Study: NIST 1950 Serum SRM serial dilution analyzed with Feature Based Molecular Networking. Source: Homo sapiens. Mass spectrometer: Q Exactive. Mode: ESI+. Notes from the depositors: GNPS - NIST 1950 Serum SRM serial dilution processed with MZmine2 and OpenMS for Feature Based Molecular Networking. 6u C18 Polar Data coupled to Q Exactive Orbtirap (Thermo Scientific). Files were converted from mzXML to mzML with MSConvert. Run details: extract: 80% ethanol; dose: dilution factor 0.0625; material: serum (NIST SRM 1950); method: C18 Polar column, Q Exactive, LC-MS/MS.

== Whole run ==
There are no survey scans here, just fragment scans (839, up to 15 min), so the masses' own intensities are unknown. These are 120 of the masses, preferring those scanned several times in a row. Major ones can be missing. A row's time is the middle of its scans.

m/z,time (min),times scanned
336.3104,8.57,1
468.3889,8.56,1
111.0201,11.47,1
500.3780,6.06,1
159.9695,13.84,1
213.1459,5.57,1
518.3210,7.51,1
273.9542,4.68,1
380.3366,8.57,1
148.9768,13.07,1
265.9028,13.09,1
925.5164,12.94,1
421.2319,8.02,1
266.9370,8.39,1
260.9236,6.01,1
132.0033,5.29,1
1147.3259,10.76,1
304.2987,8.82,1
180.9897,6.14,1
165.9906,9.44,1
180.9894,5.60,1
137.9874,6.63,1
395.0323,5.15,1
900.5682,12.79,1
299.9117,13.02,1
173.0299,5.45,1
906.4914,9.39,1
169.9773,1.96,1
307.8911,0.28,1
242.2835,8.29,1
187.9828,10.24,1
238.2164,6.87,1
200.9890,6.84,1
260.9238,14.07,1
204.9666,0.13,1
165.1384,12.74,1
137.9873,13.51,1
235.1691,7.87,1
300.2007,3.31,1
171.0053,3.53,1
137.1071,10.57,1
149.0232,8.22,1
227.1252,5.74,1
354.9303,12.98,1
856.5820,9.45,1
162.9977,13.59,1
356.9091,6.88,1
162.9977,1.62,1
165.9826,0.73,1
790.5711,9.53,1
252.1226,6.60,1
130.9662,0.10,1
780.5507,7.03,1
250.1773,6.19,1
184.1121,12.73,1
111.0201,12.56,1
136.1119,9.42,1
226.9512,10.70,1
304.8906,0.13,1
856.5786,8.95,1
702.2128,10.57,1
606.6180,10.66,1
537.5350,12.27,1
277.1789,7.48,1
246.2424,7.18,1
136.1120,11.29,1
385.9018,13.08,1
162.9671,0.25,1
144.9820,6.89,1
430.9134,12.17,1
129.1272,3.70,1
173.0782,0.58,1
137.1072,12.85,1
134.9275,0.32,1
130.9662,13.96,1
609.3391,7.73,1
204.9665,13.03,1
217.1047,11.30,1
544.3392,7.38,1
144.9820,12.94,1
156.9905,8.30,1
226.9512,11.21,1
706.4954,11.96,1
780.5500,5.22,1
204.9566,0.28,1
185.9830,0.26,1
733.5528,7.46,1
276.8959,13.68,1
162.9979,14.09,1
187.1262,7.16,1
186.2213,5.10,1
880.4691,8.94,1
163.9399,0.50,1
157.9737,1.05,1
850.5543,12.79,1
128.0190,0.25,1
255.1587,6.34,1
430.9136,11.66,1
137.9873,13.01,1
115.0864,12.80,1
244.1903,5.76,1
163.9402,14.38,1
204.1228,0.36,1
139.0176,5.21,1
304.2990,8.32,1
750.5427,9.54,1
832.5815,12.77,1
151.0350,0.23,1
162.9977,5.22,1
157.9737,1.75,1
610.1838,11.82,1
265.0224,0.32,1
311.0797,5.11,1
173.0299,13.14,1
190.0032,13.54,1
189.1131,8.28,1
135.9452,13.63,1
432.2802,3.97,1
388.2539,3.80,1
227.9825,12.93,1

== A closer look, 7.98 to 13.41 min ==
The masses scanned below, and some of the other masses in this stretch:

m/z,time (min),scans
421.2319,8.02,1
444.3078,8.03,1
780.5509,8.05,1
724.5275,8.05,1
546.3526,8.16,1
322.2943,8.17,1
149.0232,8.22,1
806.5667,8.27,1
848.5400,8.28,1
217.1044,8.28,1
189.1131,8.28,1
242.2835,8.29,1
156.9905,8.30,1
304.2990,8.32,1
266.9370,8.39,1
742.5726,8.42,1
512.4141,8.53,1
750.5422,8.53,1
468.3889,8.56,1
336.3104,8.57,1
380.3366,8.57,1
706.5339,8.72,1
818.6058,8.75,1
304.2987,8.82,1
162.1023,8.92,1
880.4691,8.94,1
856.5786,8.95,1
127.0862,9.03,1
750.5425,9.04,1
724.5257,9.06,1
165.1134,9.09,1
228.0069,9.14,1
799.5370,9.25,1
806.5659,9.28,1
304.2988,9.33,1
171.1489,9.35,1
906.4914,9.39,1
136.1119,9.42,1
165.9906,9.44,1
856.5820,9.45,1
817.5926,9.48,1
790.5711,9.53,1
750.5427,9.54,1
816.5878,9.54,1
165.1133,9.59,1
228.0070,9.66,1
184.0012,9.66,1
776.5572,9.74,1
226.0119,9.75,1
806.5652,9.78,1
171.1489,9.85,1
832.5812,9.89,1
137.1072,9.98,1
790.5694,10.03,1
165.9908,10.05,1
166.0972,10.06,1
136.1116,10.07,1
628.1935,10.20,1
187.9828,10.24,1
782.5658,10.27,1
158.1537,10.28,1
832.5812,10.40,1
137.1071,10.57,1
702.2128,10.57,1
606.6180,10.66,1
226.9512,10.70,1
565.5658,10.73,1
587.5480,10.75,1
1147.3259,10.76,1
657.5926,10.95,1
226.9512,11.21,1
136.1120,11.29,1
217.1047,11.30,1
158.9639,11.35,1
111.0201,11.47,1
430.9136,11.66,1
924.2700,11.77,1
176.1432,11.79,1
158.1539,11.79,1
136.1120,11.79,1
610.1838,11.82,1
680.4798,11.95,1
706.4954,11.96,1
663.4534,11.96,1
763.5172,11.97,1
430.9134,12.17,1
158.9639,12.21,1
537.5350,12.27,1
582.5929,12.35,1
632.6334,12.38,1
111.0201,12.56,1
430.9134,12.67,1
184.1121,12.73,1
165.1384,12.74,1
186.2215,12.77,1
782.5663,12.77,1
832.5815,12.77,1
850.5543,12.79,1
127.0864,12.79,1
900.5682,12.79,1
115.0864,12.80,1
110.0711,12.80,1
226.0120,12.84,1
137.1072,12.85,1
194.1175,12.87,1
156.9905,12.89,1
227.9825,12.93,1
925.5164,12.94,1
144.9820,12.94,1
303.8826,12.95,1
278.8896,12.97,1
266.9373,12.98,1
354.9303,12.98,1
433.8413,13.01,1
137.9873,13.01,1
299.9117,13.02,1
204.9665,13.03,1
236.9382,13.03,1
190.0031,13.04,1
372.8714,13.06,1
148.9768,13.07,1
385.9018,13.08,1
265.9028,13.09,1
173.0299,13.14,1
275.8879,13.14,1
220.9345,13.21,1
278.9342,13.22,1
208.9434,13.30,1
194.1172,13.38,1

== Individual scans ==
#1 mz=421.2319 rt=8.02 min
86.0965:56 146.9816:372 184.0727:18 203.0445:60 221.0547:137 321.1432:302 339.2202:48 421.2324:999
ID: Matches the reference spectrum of Tri(butoxyethyl)phosphate. Formula C18H39O7P, ion [M+Na]+, structure CCCCOCCOP(=O)(OCCOCCCC)OCCOCCCC. Class: Organic acids and derivatives > Organic phosphoric acids and derivatives.
Peak formulas, by exact mass: 421.2324 = C18H39NaO7P+ precursor; 321.1432 = C12H27NaO6P+; 221.0547 = C6H15NaO5P+; 203.0445 = C6H13NaO4P+; 146.9816 = C2H5NaO4P+

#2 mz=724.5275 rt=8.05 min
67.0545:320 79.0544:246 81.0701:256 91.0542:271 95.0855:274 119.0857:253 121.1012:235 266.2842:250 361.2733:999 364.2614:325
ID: Ion formula C41H75NO7P+; adduct and structure open. Likely class: Glycerophospholipids.
Peak formulas, by exact mass: 361.2733 = C23H37O3+; 266.2842 = C18H36N+; 121.1012 = C9H13+; 119.0857 = C9H11+; 95.0855 = C7H11+; 91.0542 = C7H7+; 81.0701 = C6H9+; 79.0544 = C6H7+; 67.0545 = C5H7+

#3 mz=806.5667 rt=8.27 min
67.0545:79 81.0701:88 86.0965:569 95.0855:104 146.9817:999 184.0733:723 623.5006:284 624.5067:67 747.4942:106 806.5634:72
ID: Likely formula C44H82NO8P ([M+Na]+, ion C44H82NNaO8P+). Likely class: Glycerophospholipids.
Peak formulas, by exact mass: 806.5634 = C44H82NNaO8P+ precursor; 747.4942 = C41H73NaO8P+ (C3H9N lost); 146.9817 = C2H5NaO4P+; 95.0855 = C7H11+; 86.0965 = C5H12N+; 81.0701 = C6H9+; 67.0545 = C5H7+

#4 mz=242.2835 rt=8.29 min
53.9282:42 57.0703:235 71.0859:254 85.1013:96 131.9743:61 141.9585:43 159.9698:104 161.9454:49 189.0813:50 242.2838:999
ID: Ion formula C16H36N+; adduct and structure open. Likely class: Organonitrogen compounds. This scan alone may not settle the call.
Peak formulas, by exact mass: 242.2838 = C16H36N+ precursor; 85.1013 = C6H13+; 71.0859 = C5H11+; 57.0703 = C4H9+

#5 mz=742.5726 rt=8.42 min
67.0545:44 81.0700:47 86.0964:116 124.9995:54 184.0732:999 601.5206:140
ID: [M+H]+ of PC O-34:3, C42H80NO7P (rule-based lipid annotation).
Peak formulas, by exact mass: 601.5206 = C39H69O4+; 184.0732 = C5H15NO4P+; 124.9995 = C2H6O4P+; 86.0964 = C5H12N+; 81.0700 = C6H9+; 67.0545 = C5H7+

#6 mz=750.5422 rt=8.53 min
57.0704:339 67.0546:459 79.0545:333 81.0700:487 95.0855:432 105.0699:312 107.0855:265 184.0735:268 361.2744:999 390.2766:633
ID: Ion formula C43H77NO7P+; adduct and structure open. Likely class: Glycerophospholipids.
Peak formulas, by exact mass: 390.2766 = C20H41NO4P+; 361.2744 = C23H37O3+; 184.0735 = C5H15NO4P+; 107.0855 = C8H11+; 105.0699 = C8H9+; 95.0855 = C7H11+; 81.0700 = C6H9+; 79.0545 = C6H7+; 67.0546 = C5H7+; 57.0704 = C4H9+

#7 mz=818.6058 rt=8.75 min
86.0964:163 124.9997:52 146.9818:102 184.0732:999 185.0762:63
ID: Likely formula C48H84NO7P ([M+H]+, ion C48H85NO7P+). Likely class: Glycerophospholipids.
Peak formulas, by exact mass: 184.0732 = C5H15NO4P+; 124.9997 = C2H6O4P+; 86.0964 = C5H12N+

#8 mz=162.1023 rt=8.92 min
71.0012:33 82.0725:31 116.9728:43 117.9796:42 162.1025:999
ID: Ion formula probably C9H12N3+.

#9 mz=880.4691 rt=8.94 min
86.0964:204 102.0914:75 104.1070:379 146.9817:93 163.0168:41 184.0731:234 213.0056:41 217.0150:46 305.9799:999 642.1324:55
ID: No annotation.

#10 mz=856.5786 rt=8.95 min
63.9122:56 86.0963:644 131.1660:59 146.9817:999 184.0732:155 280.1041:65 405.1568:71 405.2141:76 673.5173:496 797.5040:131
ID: Likely the lipid PC 40:6 (C48H84NO8P, [M+Na]+).
Peak formulas, by exact mass: 146.9817 = C2H5NaO4P+; 86.0963 = C5H12N+

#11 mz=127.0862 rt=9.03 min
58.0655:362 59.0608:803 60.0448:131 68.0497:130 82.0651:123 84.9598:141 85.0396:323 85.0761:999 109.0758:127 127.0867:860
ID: [M+H]+ of C6H10N2O; best candidate, uncertain: 2,4-dimethyl-4,5-dihydro-1H-pyrimidin-6-one, CC1=NC(C)CC(=O)N1.
Candidates for C6H10N2O [M+H]+, with the chance of each: 2,4-dimethyl-4,5-dihydro-1H-pyrimidin-6-one, CC1=NC(C)CC(=O)N1: 0.62; 2-methyl-1,4,5,6-tetrahydro-1,3-diazepin-7-one, CC1=NCCCC(=O)N1: 0.04; other: 0.34
Peak formulas, by exact mass: 127.0867 = C6H11N2O+ precursor; 109.0758 = C6H9N2+ (H2O lost); 85.0761 = C4H9N2+ (C2H2O lost); 85.0396 = C3H5N2O+ (C3H6 lost); 82.0651 = C5H8N+ (CH3NO lost); 68.0497 = C4H6N+ (C2H5NO lost); 60.0448 = C2H6NO+ (C4H5N lost); 59.0608 = C2H7N2+ (C4H4O lost); 58.0655 = C3H8N+ (C3H3NO lost)

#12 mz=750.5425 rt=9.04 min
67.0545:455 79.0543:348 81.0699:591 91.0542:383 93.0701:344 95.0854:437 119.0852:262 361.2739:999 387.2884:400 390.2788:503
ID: Ion formula C43H77NO7P+; adduct and structure open. Likely class: Glycerophospholipids.
Peak formulas, by exact mass: 387.2884 = C25H39O3+; 361.2739 = C23H37O3+; 119.0852 = C9H11+; 95.0854 = C7H11+; 93.0701 = C7H9+; 91.0542 = C7H7+; 81.0699 = C6H9+; 79.0543 = C6H7+; 67.0545 = C5H7+

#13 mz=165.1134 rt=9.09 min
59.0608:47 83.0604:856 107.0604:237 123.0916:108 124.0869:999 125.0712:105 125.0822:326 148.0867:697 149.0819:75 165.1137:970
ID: Ion formula C8H13N4+; adduct and structure open.
Peak formulas, by exact mass: 165.1137 = C8H13N4+ precursor; 149.0819 = C7H9N4+ (CH4 lost); 148.0867 = C8H10N3+ (NH3 lost); 125.0822 = C5H9N4+ (C3H4 lost); 124.0869 = C6H10N3+ (C2H3N lost); 123.0916 = C7H11N2+ (CH2N2 lost); 107.0604 = C6H7N2+ (C2H6N2 lost); 83.0604 = C4H7N2+ (C4H6N2 lost); 59.0608 = C2H7N2+

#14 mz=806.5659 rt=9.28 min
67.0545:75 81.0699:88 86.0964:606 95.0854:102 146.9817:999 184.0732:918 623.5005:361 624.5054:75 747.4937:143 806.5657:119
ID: Ion formula probably C44H82NNaO8P+.
Peak formulas, by exact mass: 806.5657 = C44H82NNaO8P+ precursor; 747.4937 = C41H73NaO8P+ (C3H9N lost); 146.9817 = C2H5NaO4P+; 95.0854 = C7H11+; 86.0964 = C5H12N+; 81.0699 = C6H9+; 67.0545 = C5H7+

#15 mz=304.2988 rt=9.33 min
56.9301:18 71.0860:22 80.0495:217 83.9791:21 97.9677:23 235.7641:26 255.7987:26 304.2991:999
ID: Ion formula C21H38N+; adduct and structure open.
Peak formulas, by exact mass: 304.2991 = C21H38N+ precursor; 80.0495 = C5H6N+; 71.0860 = C5H11+

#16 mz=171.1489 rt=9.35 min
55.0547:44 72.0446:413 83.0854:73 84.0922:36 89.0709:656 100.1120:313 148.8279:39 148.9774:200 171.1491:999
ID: Likely formula C9H18N2O ([M+H]+, ion C9H19N2O+).
Peak formulas, by exact mass: 171.1491 = C9H19N2O+ precursor; 100.1120 = C6H14N+ (C3H5NO lost); 89.0709 = C3H9N2O+ (C6H10 lost); 83.0854 = C6H11+ (C3H8N2O lost); 72.0446 = C3H6NO+ (C6H13N lost); 55.0547 = C4H7+

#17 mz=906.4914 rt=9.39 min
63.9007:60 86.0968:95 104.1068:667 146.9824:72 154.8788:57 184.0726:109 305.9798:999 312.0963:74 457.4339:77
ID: Unknown.

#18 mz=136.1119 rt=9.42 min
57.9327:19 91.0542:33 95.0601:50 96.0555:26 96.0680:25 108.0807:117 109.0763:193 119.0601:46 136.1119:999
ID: Ion formula C9H14N+; adduct and structure open.

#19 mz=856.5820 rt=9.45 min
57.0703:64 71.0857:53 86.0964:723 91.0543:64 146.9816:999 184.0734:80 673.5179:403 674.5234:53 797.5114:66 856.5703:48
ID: Likely the lipid PC 40:6 (C48H84NO8P, [M+Na]+).
Peak formulas, by exact mass: 797.5114 = C45H75NaO8P+ (C3H9N lost); 146.9816 = C2H5NaO4P+; 91.0543 = C7H7+; 86.0964 = C5H12N+; 71.0857 = C5H11+; 57.0703 = C4H9+

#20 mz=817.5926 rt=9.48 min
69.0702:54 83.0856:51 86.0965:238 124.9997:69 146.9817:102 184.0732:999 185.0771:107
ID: Unknown.

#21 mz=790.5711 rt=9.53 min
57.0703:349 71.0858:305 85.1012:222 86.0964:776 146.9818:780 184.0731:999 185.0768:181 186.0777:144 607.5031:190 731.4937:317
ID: Ion formula C44H82NNaO7P+; adduct and structure open. Likely class: Glycerophospholipids.
Peak formulas, by exact mass: 146.9818 = C2H5NaO4P+; 86.0964 = C5H12N+; 85.1012 = C6H13+; 71.0858 = C5H11+; 57.0703 = C4H9+

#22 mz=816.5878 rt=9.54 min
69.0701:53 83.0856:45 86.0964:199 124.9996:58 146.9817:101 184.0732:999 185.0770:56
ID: Ion formula probably C46H84NNaO7P+.
Peak formulas, by exact mass: 146.9817 = C2H5NaO4P+; 86.0964 = C5H12N+; 83.0856 = C6H11+; 69.0701 = C5H9+

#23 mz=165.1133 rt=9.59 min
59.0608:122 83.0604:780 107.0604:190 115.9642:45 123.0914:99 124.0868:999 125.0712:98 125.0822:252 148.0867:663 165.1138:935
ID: Ion formula C8H13N4+; adduct and structure open.
Peak formulas, by exact mass: 165.1138 = C8H13N4+ precursor; 148.0867 = C8H10N3+ (NH3 lost); 125.0822 = C5H9N4+ (C3H4 lost); 124.0868 = C6H10N3+ (C2H3N lost); 123.0914 = C7H11N2+ (CH2N2 lost); 107.0604 = C6H7N2+ (C2H6N2 lost); 83.0604 = C4H7N2+ (C4H6N2 lost); 59.0608 = C2H7N2+

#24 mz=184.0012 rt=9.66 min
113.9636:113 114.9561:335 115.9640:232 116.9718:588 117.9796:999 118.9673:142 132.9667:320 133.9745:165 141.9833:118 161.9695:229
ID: Reads as inorganic or metal-containing ion.

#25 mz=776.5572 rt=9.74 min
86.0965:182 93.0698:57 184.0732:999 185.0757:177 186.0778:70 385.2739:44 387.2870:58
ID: Ion formula probably C45H79NO7P+.
Peak formulas, by exact mass: 387.2870 = C25H39O3+; 385.2739 = C25H37O3+; 184.0732 = C5H15NO4P+; 93.0698 = C7H9+; 86.0965 = C5H12N+

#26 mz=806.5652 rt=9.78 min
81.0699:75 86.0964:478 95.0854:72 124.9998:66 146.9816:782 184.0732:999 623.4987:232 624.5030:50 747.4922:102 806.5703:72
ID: Ion formula probably C44H82NNaO8P+. Likely class: Glycerophospholipids.
Peak formulas, by exact mass: 806.5703 = C44H82NNaO8P+ precursor; 747.4922 = C41H73NaO8P+ (C3H9N lost); 146.9816 = C2H5NaO4P+; 95.0854 = C7H11+; 86.0964 = C5H12N+; 81.0699 = C6H9+

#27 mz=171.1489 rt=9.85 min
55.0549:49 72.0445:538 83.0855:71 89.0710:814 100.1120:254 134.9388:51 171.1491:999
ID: Likely formula C9H18N2O ([M+H]+, ion C9H19N2O+).
Peak formulas, by exact mass: 171.1491 = C9H19N2O+ precursor; 100.1120 = C6H14N+ (C3H5NO lost); 89.0710 = C3H9N2O+ (C6H10 lost); 83.0855 = C6H11+ (C3H8N2O lost); 72.0445 = C3H6NO+ (C6H13N lost); 55.0549 = C4H7+

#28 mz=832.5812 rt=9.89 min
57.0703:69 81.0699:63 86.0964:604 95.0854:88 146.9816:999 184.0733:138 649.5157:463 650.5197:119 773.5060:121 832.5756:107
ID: Likely formula C46H84NO8P ([M+Na]+, ion C46H84NNaO8P+). Likely class: Glycerophospholipids.
Peak formulas, by exact mass: 832.5756 = C46H84NNaO8P+ precursor; 773.5060 = C43H75NaO8P+ (C3H9N lost); 146.9816 = C2H5NaO4P+; 95.0854 = C7H11+; 86.0964 = C5H12N+; 81.0699 = C6H9+; 57.0703 = C4H9+

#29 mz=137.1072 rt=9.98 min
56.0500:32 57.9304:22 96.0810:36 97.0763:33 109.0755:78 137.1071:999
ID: Ion formula C8H13N2+; adduct and structure open.
Peak formulas, by exact mass: 137.1071 = C8H13N2+ precursor; 109.0755 = C6H9N2+ (C2H4 lost); 97.0763 = C5H9N2+ (C3H4 lost); 96.0810 = C6H10N+ (C2H3N lost); 56.0500 = C3H6N+ (C5H7N lost)

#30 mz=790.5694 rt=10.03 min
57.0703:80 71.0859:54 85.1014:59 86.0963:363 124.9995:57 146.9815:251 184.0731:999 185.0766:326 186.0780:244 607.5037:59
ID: Ion formula probably C44H82NNaO7P+.
Peak formulas, by exact mass: 146.9815 = C2H5NaO4P+; 86.0963 = C5H12N+; 85.1014 = C6H13+; 71.0859 = C5H11+; 57.0703 = C4H9+

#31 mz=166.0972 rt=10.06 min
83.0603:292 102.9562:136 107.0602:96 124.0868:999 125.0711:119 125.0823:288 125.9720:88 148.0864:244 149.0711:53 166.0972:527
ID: Likely formula C8H11N3O ([M+H]+, ion C8H12N3O+).
Candidates for C8H11N3O [M+H]+, with the chance of each: N-(2,5-dimethylpyrimidin-4-yl)acetamide, CC(=O)Nc1nc(C)ncc1C (in silico): 0.09; CC(=O)Nc1cnc(C)nc1C (in silico): 0.04; CC(=O)Nc1nc(C)cnc1C (in silico): 0.04; other: 0.83
Peak formulas, by exact mass: 166.0972 = C8H12N3O+ precursor; 149.0711 = C8H9N2O+ (NH3 lost); 148.0864 = C8H10N3+ (H2O lost); 125.0711 = C6H9N2O+ (C2H3N lost); 124.0868 = C6H10N3+ (C2H2O lost); 107.0602 = C6H7N2+ (C2H5NO lost); 83.0603 = C4H7N2+ (C4H5NO lost)

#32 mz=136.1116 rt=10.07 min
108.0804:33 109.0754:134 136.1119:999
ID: Ion formula C9H14N+; adduct and structure open.

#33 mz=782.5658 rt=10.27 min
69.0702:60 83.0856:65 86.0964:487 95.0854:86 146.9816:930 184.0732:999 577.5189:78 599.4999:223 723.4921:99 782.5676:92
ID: Ion formula C42H82NNaO8P+; adduct and structure open.
Peak formulas, by exact mass: 782.5676 = C42H82NNaO8P+ precursor; 723.4921 = C39H73NaO8P+ (C3H9N lost); 146.9816 = C2H5NaO4P+; 95.0854 = C7H11+; 86.0964 = C5H12N+; 83.0856 = C6H11+; 69.0702 = C5H9+

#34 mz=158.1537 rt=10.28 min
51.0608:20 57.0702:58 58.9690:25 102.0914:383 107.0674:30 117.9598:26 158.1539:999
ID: Likely formula C9H19NO ([M+H]+, ion C9H20NO+).
Peak formulas, by exact mass: 158.1539 = C9H20NO+ precursor; 102.0914 = C5H12NO+ (C4H8 lost); 57.0702 = C4H9+

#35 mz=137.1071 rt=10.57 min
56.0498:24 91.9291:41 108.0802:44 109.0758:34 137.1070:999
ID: Ion formula C8H13N2+; adduct and structure open.
Peak formulas, by exact mass: 137.1070 = C8H13N2+ precursor; 109.0758 = C6H9N2+ (C2H4 lost); 108.0802 = C7H10N+ (CH3N lost); 56.0498 = C3H6N+ (C5H7N lost)

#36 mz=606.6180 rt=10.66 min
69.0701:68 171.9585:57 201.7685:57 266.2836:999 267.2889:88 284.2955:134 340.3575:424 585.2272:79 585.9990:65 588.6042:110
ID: Tentative formulas, best first: C40H80NO2+, score 0.96. If C40H80NO2+: fragment formulas: 588.6042 C40H78NO+, 340.3575 C22H46NO+, 284.2955 C18H38NO+, 266.2836 C18H36N+, 69.0701 C5H9+.

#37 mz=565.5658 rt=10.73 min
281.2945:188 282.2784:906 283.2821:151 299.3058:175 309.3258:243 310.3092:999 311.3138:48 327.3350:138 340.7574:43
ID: Likely N-[2-(hexadecanoylamino)ethyl]octadecanamide, CCCCCCCCCCCCCCCCCC(=O)NCCNC(=O)CCCCCCCCCCCCCCC or a close isomer (C36H72N2O2, [M+H]+). Likely class: Fatty Acyls.
Peak formulas, by exact mass: 310.3092 = C20H40NO+; 309.3258 = C20H41N2+; 299.3058 = C18H39N2O+; 282.2784 = C18H36NO+; 281.2945 = C18H37N2+

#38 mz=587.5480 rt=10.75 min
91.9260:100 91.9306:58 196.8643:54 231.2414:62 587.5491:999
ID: Comes out with scan 37, and the two masses fit one molecule, C36H72N2O2, as [M+H]+ there and [M+Na]+ here. That would make the ion C36H72N2NaO2+.

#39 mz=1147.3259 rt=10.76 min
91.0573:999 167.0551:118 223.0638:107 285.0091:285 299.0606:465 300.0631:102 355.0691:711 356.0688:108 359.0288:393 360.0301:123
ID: Reads as siloxane background ion.

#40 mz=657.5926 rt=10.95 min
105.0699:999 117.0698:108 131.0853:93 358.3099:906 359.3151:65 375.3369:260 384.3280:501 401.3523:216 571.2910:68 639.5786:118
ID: Ion formula probably C42H77N2O3+.
Peak formulas, by exact mass: 639.5786 = C42H75N2O2+ (H2O lost); 401.3523 = C26H45N2O+; 384.3280 = C26H42NO+; 375.3369 = C24H43N2O+; 358.3099 = C24H40NO+; 131.0853 = C10H11+; 117.0698 = C9H9+; 105.0699 = C8H9+

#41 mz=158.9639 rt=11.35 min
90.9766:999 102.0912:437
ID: Reads as salt cluster ion. This scan alone may not settle the call.

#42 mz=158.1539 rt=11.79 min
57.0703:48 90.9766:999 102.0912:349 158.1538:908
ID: Likely formula C9H19NO ([M+H]+, ion C9H20NO+).

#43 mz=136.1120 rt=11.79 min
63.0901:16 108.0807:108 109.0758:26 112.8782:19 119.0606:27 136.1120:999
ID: Ion formula C9H14N+; adduct and structure open.
Peak formulas, by exact mass: 136.1120 = C9H14N+ precursor; 108.0807 = C7H10N+ (C2H4 lost)

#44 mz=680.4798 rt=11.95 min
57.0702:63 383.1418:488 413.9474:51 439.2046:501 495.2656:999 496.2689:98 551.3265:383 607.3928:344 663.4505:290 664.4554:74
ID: [M+NH4]+ of C42H63O4P, probably Tris(2,4-di-tert-butylphenyl)phosphate, CC(C)(C)c1ccc(OP(=O)(Oc2ccc(C(C)(C)C)cc2C(C)(C)C)Oc2ccc(C(C)(C)C)cc2C(C)(C)C)c(C(C)(C)C)c1. Likely class: Organic phosphoric acids and derivatives.
Candidates for C42H63O4P [M+NH4]+, with the chance of each: Tris(2,4-di-tert-butylphenyl)phosphate, CC(C)(C)c1ccc(OP(=O)(Oc2ccc(C(C)(C)C)cc2C(C)(C)C)Oc2ccc(C(C)(C)C)cc2C(C)(C)C)c(C(C)(C)C)c1: 0.85; other: 0.15
Peak formulas, by exact mass: 663.4505 = C42H64O4P+ (NH3 lost); 607.3928 = C38H56O4P+ (C4H11N lost); 551.3265 = C34H48O4P+; 495.2656 = C30H40O4P+; 439.2046 = C26H32O4P+; 383.1418 = C22H24O4P+; 57.0702 = C4H9+

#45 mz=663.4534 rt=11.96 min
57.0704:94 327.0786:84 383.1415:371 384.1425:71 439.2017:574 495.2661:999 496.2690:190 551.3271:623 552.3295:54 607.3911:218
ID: Elutes with scan 44, and together they fit one molecule, C42H63O4P, as [M+NH4]+ there and [M+H]+ here. C42H63O4P, [M+H]+: Tris(2,4-di-tert-butylphenyl)phosphate or an isomer (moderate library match). CC(C)(C)c1ccc(OP(=O)(Oc2ccc(C(C)(C)C)cc2C(C)(C)C)Oc2ccc(C(C)(C)C)cc2C(C)(C)C)c(C(C)(C)C)c1. Class: Organic acids and derivatives / Organic phosphoric acids and derivatives.
Peak formulas, by exact mass: 607.3911 = C38H56O4P+ (C4H8 lost); 551.3271 = C34H48O4P+; 495.2661 = C30H40O4P+; 439.2017 = C26H32O4P+; 383.1415 = C22H24O4P+

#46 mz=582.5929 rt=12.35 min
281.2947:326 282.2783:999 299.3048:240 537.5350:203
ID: [M+NH4]+ of C36H72N2O2; a weak lead is N-[2-(hexadecanoylamino)ethyl]octadecanamide, CCCCCCCCCCCCCCCCCC(=O)NCCNC(=O)CCCCCCCCCCCCCCC or something close to it.
Peak formulas, by exact mass: 537.5350 = C34H69N2O2+ (C2H7N lost); 299.3048 = C18H39N2O+; 282.2783 = C18H36NO+; 281.2947 = C18H37N2+

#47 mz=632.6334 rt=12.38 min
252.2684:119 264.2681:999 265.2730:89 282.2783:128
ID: ceramide; Cer 18:1;O2/24:0; C42H83NO3; [M+H-H2O]+.
Peak formulas, by exact mass: 282.2783 = C18H36NO+; 264.2681 = C18H34N+; 252.2684 = C17H34N+

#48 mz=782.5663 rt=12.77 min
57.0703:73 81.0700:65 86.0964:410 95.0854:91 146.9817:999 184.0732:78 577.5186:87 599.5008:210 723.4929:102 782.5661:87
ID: Ion formula C42H82NNaO8P+; adduct and structure open. Likely class: Glycerophospholipids.
Peak formulas, by exact mass: 782.5661 = C42H82NNaO8P+ precursor; 723.4929 = C39H73NaO8P+ (C3H9N lost); 146.9817 = C2H5NaO4P+; 95.0854 = C7H11+; 86.0964 = C5H12N+; 81.0700 = C6H9+; 57.0703 = C4H9+

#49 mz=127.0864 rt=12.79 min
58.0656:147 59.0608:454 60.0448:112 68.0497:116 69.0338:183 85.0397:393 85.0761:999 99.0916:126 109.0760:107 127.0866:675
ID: Likely formula C6H10N2O ([M+H]+, ion C6H11N2O+).
Candidates for C6H10N2O [M+H]+, with the chance of each: 2,4-dimethyl-4,5-dihydro-1H-pyrimidin-6-one, CC1=NC(C)CC(=O)N1: 0.45; 2-methyl-1,4,5,6-tetrahydro-1,3-diazepin-7-one, CC1=NCCCC(=O)N1: 0.06; other: 0.49
Peak formulas, by exact mass: 127.0866 = C6H11N2O+ precursor; 109.0760 = C6H9N2+ (H2O lost); 99.0916 = C5H11N2+ (CO lost); 85.0761 = C4H9N2+ (C2H2O lost); 85.0397 = C3H5N2O+ (C3H6 lost); 69.0338 = C4H5O+ (C2H6N2 lost); 68.0497 = C4H6N+ (C2H5NO lost); 60.0448 = C2H6NO+ (C4H5N lost); 59.0608 = C2H7N2+ (C4H4O lost); 58.0656 = C3H8N+ (C3H3NO lost)

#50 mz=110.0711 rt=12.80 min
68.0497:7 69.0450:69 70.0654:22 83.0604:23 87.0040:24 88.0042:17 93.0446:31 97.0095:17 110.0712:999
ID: Ion formula C5H8N3+; adduct and structure open.
Peak formulas, by exact mass: 110.0712 = C5H8N3+ precursor; 93.0446 = C5H5N2+ (NH3 lost); 83.0604 = C4H7N2+ (HCN lost); 70.0654 = C4H8N+ (CN2 lost); 69.0450 = C3H5N2+ (C2H3N lost); 68.0497 = C4H6N+ (CH2N2 lost)

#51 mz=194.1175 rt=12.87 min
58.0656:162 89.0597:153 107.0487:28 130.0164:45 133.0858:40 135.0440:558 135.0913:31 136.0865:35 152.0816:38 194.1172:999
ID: Ion formula C11H16NO2+; adduct and structure open.
Candidates for C11H16NO2 [M]+, with the chance of each: (4-carboxyphenyl)methyl-trimethylazanium, C[N+](C)(C)Cc1ccc(C(=O)O)cc1: 0.29; other: 0.71
Peak formulas, by exact mass: 194.1172 = C11H16NO2+ precursor; 135.0440 = C8H7O2+ (C3H9N lost); 107.0487 = C7H7O+ (C4H9NO lost); 58.0656 = C3H8N+

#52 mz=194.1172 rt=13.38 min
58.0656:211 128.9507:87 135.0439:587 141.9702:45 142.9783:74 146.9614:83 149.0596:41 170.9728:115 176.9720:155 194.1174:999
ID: Ion formula C11H16NO2+; adduct and structure open.
Candidates, with the chance of each: 4-[2-(methylamino)propyl]benzoic acid, CNC(C)Cc1ccc(C(=O)O)cc1 as [M+H]+: 0.06; 3,4-Methylenedioxy-N-methylamphetamine (MDMA), CNC(C)Cc1ccc2c(c1)OCO2 as [M+H]+: 0.06; (4-carboxyphenyl)methyl-trimethylazanium, C[N+](C)(C)Cc1ccc(C(=O)O)cc1 as [M]+: 0.05; other: 0.83
Peak formulas, by exact mass: 194.1174 = C11H16NO2+ precursor; 149.0596 = C9H9O2+ (C2H7N lost); 135.0439 = C8H7O2+ (C3H9N lost); 58.0656 = C3H8N+

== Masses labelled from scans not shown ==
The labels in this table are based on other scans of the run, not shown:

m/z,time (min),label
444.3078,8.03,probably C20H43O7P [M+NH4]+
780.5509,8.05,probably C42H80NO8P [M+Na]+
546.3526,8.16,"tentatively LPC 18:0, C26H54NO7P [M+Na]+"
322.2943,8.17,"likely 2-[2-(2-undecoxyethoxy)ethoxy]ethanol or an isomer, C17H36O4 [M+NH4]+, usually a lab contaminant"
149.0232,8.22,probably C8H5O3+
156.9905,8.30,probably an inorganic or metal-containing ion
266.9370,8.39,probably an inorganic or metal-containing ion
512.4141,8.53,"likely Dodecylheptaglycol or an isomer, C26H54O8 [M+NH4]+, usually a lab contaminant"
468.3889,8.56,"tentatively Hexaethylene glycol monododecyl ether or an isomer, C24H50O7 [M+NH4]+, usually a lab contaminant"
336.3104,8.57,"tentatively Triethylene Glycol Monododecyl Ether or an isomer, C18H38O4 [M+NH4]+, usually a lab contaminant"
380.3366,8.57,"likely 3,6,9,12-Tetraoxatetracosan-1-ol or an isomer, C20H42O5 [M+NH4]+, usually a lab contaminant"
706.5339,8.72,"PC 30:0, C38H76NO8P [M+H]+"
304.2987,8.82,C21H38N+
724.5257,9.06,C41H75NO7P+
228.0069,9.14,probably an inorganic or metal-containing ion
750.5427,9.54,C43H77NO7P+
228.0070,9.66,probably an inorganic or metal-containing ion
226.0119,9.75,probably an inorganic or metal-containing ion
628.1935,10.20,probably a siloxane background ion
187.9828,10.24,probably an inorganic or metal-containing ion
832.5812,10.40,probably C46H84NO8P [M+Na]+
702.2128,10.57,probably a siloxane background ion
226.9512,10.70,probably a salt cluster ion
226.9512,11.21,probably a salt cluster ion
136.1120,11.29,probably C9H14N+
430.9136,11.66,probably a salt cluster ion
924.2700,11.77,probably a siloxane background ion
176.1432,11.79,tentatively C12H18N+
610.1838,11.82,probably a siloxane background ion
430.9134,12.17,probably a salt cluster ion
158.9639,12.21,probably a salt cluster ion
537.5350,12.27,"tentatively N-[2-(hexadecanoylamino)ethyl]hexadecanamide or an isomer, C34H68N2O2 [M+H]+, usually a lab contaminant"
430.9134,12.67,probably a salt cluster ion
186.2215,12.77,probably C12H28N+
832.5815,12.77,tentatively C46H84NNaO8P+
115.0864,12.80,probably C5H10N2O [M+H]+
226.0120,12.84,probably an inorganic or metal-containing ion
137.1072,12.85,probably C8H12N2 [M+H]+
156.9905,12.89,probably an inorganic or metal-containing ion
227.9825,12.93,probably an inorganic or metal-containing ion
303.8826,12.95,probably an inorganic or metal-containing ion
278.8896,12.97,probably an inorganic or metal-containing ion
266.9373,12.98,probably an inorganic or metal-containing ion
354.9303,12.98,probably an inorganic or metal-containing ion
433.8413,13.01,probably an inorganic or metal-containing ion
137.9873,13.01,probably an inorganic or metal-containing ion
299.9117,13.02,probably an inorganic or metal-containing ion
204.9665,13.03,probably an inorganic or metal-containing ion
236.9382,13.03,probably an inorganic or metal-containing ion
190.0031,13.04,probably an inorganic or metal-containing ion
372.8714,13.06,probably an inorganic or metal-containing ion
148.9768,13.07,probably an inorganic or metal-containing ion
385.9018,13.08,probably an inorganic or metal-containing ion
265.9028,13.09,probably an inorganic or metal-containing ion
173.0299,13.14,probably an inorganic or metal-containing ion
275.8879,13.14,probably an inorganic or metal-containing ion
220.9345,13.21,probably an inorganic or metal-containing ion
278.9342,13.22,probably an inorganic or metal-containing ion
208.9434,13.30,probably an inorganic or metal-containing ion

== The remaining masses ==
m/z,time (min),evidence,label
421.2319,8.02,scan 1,"putatively Tri(butoxyethyl)phosphate, C18H39O7P [M+Na]+, usually a lab contaminant"
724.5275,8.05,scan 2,C41H75NO7P+
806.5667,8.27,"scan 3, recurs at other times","probably C44H82NO8P [M+Na]+ (perhaps background, or a peak's tail)"
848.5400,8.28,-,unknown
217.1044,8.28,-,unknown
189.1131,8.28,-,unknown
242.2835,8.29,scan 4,probably C16H36N+
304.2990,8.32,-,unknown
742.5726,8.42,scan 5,"PC O-34:3, C42H80NO7P [M+H]+"
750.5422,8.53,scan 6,C43H77NO7P+
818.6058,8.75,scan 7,probably C48H84NO7P [M+H]+
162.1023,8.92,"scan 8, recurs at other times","tentatively C9H12N3+ (perhaps background, or a peak's tail)"
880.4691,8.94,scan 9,unknown
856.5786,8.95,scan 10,"likely PC 40:6, C48H84NO8P [M+Na]+"
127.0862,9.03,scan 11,"tentatively 2,4-dimethyl-4,5-dihydro-1H-pyrimidin-6-one, C6H10N2O [M+H]+"
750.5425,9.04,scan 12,C43H77NO7P+
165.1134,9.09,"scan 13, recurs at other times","C8H13N4+ (perhaps background, or a peak's tail)"
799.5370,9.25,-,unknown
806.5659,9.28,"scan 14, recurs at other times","tentatively C44H82NNaO8P+ (perhaps background, or a peak's tail)"
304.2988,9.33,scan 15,C21H38N+
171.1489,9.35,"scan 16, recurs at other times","probably C9H18N2O [M+H]+ (perhaps background, or a peak's tail)"
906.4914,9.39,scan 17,unknown
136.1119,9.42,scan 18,probably C9H14N+
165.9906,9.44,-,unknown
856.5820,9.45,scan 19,"likely PC 40:6, C48H84NO8P [M+Na]+"
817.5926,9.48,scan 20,unknown
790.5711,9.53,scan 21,C44H82NNaO7P+
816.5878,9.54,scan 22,tentatively C46H84NNaO7P+
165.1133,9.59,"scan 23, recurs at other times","C8H13N4+ (perhaps background, or a peak's tail)"
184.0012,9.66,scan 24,probably an inorganic or metal-containing ion
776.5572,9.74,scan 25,tentatively C45H79NO7P+
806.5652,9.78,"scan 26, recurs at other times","tentatively C44H82NNaO8P+ (perhaps background, or a peak's tail)"
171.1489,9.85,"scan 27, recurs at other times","probably C9H18N2O [M+H]+ (perhaps background, or a peak's tail)"
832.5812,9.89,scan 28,probably C46H84NO8P [M+Na]+
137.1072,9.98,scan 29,C8H13N2+
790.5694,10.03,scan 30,tentatively C44H82NNaO7P+
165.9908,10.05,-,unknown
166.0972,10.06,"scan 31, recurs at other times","probably C8H11N3O [M+H]+ (perhaps background, or a peak's tail)"
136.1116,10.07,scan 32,probably C9H14N+
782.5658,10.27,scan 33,C42H82NNaO8P+
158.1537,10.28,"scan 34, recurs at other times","probably C9H19NO [M+H]+ (perhaps background, or a peak's tail)"
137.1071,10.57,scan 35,C8H13N2+
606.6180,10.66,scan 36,unknown
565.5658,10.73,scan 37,"likely N-[2-(hexadecanoylamino)ethyl]octadecanamide or an isomer, C36H72N2O2 [M+H]+, usually a lab contaminant"
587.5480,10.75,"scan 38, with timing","probably [M+Na]+ of the molecule that gives 565.5658 (likely N-[2-(hexadecanoylamino)ethyl]octadecanamide or an isomer), usually a lab contaminant"
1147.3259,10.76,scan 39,probably a siloxane background ion
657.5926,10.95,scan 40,tentatively C42H77N2O3+
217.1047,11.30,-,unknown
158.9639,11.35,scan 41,probably a salt cluster ion
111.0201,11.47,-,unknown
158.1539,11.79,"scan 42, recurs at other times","probably C9H19NO [M+H]+ (perhaps background, or a peak's tail)"
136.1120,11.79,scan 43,C9H14N+
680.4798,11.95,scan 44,"likely Tris(2,4-di-tert-butylphenyl)phosphate, C42H63O4P [M+NH4]+, usually a lab contaminant"
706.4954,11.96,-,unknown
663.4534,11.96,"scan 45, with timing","probably [M+H]+ of the molecule that gives 680.4798 (likely Tris(2,4-di-tert-butylphenyl)phosphate), usually a lab contaminant"
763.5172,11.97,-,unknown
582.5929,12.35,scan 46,"tentatively N-[2-(hexadecanoylamino)ethyl]octadecanamide or an isomer, C36H72N2O2 [M+NH4]+, usually a lab contaminant"
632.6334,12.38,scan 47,"Cer 18:1;O2/24:0, C42H83NO3 [M+H-H2O]+"
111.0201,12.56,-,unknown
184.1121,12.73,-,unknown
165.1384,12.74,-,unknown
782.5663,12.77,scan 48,C42H82NNaO8P+
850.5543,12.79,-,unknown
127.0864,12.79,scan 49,probably C6H10N2O [M+H]+
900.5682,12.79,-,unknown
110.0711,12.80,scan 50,C5H8N3+
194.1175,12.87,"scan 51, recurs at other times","C11H16NO2+ (perhaps background, or a peak's tail)"
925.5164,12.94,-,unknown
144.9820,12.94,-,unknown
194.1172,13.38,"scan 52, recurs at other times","C11H16NO2+ (perhaps background, or a peak's tail)"

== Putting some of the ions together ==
- At 10.73 min, 2 masses probably come from one molecule, likely N-[2-(hexadecanoylamino)ethyl]octadecanamide or an isomer (C36H72N2O2), usually a lab contaminant: 565.5658 [M+H]+ and 587.5480 [M+Na]+.
- At 11.95 min, 2 masses probably come from one molecule, likely Tris(2,4-di-tert-butylphenyl)phosphate (C42H63O4P), usually a lab contaminant: 680.4798 [M+NH4]+ and 663.4534 [M+H]+.